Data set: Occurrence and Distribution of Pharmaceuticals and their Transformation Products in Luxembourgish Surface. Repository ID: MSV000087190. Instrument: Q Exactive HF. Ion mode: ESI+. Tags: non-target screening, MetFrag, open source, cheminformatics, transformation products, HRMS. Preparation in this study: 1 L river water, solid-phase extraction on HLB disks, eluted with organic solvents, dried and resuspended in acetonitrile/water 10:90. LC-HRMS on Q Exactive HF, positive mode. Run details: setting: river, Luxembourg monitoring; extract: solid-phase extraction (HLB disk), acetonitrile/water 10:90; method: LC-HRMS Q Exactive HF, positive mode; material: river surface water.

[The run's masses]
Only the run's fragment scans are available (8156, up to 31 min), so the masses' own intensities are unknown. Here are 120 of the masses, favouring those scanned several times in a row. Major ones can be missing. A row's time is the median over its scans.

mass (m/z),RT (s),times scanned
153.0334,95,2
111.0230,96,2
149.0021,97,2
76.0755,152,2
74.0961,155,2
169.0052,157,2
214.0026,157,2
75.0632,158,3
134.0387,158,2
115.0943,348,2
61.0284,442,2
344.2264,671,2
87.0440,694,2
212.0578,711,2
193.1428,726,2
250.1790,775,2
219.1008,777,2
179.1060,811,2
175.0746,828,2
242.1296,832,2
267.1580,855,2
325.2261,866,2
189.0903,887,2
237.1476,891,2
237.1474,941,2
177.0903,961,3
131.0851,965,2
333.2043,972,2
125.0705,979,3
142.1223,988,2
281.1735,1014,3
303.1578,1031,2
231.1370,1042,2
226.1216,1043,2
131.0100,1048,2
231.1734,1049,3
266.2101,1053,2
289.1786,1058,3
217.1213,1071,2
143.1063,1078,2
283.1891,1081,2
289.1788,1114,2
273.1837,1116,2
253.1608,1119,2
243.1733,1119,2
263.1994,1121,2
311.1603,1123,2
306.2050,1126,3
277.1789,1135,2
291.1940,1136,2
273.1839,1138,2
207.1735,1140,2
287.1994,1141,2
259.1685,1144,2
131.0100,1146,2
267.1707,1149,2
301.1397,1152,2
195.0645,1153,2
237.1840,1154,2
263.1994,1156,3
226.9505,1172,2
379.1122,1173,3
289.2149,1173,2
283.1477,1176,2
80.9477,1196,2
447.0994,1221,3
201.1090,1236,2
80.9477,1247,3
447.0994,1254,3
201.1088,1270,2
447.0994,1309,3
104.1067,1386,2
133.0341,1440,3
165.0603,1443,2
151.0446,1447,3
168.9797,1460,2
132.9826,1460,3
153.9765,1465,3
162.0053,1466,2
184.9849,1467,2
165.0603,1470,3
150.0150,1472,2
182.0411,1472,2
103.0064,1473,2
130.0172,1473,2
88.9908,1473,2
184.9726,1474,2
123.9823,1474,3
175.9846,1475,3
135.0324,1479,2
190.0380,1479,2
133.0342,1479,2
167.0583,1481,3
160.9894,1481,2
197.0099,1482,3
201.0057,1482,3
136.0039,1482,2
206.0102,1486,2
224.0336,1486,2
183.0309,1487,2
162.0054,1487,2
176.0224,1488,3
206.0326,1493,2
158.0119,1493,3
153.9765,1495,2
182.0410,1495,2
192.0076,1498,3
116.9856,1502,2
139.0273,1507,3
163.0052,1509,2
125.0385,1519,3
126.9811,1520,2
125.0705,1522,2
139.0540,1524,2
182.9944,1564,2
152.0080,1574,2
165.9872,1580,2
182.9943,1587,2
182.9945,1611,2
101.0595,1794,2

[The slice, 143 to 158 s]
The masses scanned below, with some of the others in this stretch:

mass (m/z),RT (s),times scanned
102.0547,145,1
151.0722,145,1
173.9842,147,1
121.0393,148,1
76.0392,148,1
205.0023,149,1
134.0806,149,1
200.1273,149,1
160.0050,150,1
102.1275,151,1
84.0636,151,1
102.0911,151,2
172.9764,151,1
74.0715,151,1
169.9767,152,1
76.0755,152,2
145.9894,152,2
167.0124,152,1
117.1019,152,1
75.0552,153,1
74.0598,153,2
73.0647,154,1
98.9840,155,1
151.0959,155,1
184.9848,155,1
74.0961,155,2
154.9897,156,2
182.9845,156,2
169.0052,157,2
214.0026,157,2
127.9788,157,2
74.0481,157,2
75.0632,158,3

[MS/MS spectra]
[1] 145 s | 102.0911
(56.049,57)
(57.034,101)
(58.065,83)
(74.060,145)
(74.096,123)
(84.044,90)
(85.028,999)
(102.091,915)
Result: Ion formula probably C5H12NO+.

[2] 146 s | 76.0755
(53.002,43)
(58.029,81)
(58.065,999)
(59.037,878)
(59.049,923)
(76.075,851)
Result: C3H10NO+; most likely C3H9NO as [M+H]+. No structure assigned. Estimated probability 1.00.
Candidates for C3H9NO [M+H]+, with the chance of each:
  Alaninol, CC(N)CO 37%
  3-Amino-1-propanol, NCCCO 6%
  1-Amino-2-propanol, CC(O)CN 4%
  none of these 53%
Assigned peaks:
  58.065 C3H8N+ (H2O lost)
  59.049 C3H7O+ (NH3 lost)
  76.075 precursor

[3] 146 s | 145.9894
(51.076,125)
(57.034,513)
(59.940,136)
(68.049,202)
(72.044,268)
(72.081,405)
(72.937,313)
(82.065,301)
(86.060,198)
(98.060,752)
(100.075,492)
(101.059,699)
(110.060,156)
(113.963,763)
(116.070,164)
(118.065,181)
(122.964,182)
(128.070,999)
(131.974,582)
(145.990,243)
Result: Losses from the precursor: CH4O to 113.963.

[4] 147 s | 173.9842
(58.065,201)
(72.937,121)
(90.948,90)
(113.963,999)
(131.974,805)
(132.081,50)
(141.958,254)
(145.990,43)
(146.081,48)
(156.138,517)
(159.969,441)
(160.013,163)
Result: Reads as iron adduct ion (FeC4H8NO3+). Estimated probability 0.97.

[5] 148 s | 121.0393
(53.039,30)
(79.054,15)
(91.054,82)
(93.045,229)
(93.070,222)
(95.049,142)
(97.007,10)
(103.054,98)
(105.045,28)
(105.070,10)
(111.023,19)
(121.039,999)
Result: The ion is C6H5N2O+.

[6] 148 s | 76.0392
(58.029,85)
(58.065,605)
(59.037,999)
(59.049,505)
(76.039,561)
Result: Tentatively Nitroethane, CC[N+](=O)[O-] (C2H5NO2, [M+H]+).

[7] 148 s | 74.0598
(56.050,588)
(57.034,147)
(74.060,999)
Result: C3H8NO+; most likely C3H7NO as [M+H]+. No structure assigned. Estimated probability 0.92.
Candidates for C3H7NO [M+H]+, with the chance of each:
  Aminoacetone, CC(=O)CN 28%
  none of these 72%
Assigned peaks:
  56.050 C3H6N+ (H2O lost)
  57.034 C3H5O+ (NH3 lost)
  74.060 precursor

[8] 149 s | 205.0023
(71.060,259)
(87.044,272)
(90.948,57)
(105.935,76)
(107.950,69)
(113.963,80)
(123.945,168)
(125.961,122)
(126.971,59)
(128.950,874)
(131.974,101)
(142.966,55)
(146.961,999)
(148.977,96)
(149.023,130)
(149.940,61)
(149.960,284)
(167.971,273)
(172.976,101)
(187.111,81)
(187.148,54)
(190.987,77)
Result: Likely inorganic or metal-containing ion. Estimated probability 0.80.

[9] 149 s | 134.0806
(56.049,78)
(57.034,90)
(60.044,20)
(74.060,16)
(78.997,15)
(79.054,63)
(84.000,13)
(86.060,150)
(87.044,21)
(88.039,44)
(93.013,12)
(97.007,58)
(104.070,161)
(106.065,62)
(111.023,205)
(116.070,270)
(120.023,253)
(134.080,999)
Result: Losses from the precursor: H2O to 116.070, CH2O to 104.070, C2H6O to 88.039. Low-mass fragments fit 116.070 C5H10NO2+, 104.070 C4H10NO2+, 88.039 C3H6NO2+, 87.044 C4H7O2+, 86.060 C4H8NO+, 74.060 C3H8NO+, 60.044 C2H6NO+, 57.034 C3H5O+, 56.049 C3H6N+.

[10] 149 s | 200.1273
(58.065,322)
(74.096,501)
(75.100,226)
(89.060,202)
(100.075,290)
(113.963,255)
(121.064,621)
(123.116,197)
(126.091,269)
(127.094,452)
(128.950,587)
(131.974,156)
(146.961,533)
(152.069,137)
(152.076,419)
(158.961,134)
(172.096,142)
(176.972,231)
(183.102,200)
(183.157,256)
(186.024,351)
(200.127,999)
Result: Ion formula probably C10H18NO3+.

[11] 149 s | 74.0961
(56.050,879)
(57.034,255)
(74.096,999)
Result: The ion is C4H12N+. Possibly formed in the source.

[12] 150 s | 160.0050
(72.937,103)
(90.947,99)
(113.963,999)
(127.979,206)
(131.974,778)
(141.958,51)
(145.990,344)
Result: Likely inorganic or metal-containing ion. Estimated probability 0.80.

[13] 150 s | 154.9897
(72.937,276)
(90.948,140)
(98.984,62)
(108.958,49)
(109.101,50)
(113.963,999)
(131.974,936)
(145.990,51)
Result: Likely inorganic or metal-containing ion. Estimated probability 0.80.

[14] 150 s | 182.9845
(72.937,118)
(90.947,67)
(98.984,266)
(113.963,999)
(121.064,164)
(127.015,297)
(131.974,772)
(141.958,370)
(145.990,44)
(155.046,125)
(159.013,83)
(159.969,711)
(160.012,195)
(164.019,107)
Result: Reads as iron adduct ion (FeC5H7N2O2+). Estimated probability 0.93.

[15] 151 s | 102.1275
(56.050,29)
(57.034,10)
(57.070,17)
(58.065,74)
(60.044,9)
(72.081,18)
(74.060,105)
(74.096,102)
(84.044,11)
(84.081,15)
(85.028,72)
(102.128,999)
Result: The ion is C6H16N+.

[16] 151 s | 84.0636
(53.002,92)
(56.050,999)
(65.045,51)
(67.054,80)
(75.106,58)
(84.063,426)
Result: C4H7N2+; most likely C4H6N2 as [M+H]+. No structure assigned. What was isolated is the M+1 isotope of that ion. Estimated probability 0.92.

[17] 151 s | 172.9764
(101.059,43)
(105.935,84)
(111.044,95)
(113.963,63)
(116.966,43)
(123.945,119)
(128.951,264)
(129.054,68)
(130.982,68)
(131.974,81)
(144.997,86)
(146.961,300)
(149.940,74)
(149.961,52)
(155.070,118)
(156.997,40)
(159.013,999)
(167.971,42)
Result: Likely inorganic or metal-containing ion. Estimated probability 0.80.

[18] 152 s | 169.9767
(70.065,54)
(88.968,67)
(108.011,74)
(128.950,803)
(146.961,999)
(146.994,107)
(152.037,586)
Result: Reads as iron adduct ion (FeC4H6N2O2+). Estimated probability 0.96.

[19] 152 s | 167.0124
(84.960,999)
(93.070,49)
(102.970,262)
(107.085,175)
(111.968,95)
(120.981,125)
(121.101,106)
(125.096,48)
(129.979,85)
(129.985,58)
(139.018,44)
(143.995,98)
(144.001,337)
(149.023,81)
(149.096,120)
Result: Likely inorganic or metal-containing ion. A better scan would help confirm this. Estimated probability 0.78.

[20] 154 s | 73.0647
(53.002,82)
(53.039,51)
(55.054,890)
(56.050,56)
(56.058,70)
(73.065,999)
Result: C4H9O+; most likely C4H8O as [M+H]+. No structure assigned. Estimated probability 0.93. Class: Organooxygen compounds.
Candidates for C4H8O [M+H]+, with the chance of each:
  2-methylpropanal, CC(C)C=O 15%
  Butanone, CCC(C)=O 15%
  Butanal, CCCC=O 14%
  none of these 56%
Assigned peaks:
  55.054 C4H7+ (H2O lost)
  73.065 precursor

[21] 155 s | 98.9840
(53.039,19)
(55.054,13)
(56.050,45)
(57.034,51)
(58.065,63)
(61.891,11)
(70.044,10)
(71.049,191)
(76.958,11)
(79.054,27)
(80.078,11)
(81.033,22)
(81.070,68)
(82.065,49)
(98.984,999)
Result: No confident match or formula.

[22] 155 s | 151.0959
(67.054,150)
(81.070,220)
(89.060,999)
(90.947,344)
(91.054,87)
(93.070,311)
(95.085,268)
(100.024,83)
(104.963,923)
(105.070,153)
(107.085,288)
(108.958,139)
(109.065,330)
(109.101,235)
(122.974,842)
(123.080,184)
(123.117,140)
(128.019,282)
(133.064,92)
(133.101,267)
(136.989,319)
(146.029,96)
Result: C6H15O4+; most likely C6H14O4 as [M+H]+. No structure assigned. Some main peaks are unassigned, so the spectrum may be mixed.

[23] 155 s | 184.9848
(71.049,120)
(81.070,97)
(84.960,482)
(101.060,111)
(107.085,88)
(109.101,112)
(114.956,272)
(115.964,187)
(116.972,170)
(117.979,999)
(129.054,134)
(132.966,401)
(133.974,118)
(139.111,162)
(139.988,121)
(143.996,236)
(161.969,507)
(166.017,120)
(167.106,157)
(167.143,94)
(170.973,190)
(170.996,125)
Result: Likely inorganic or metal-containing ion. A better scan would help confirm this. Estimated probability 0.78.

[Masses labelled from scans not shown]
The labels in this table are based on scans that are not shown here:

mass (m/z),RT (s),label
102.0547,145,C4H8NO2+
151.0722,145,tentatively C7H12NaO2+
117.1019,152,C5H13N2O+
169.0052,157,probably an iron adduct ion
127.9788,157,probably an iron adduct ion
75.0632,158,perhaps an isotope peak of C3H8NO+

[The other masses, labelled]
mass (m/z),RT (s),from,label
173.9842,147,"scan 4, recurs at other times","probably an iron adduct ion (perhaps background, or a peak's tail)"
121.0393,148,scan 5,probably C6H5N2O+
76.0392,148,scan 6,"tentatively Nitroethane, C2H5NO2 [M+H]+"
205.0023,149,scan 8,probably an inorganic or metal-containing ion
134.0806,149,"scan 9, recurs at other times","unknown (perhaps background, or a peak's tail)"
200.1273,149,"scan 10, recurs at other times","tentatively C10H18NO3+ (perhaps background, or a peak's tail)"
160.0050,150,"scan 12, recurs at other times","probably an inorganic or metal-containing ion (perhaps background, or a peak's tail)"
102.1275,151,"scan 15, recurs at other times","probably C6H16N+ (perhaps background, or a peak's tail)"
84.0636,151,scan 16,perhaps an isotope peak of C4H7N2+
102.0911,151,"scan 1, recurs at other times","tentatively C5H12NO+ (perhaps background, or a peak's tail)"
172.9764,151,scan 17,probably an inorganic or metal-containing ion
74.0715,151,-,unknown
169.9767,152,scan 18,probably an iron adduct ion
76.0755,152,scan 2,probably C3H9NO [M+H]+
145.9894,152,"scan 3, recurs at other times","unknown (perhaps background, or a peak's tail)"
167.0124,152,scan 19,probably an inorganic or metal-containing ion
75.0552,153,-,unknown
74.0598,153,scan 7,probably C3H7NO [M+H]+
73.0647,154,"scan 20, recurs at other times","probably C4H8O [M+H]+ (perhaps background, or a peak's tail)"
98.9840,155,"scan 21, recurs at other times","unknown (perhaps background, or a peak's tail)"
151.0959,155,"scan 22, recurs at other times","probably C6H14O4 [M+H]+ (the spectrum may be mixed) (perhaps background, or a peak's tail)"
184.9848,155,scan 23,probably an inorganic or metal-containing ion
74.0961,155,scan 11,probably C4H12N+
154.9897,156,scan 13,probably an inorganic or metal-containing ion
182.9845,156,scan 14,probably an iron adduct ion
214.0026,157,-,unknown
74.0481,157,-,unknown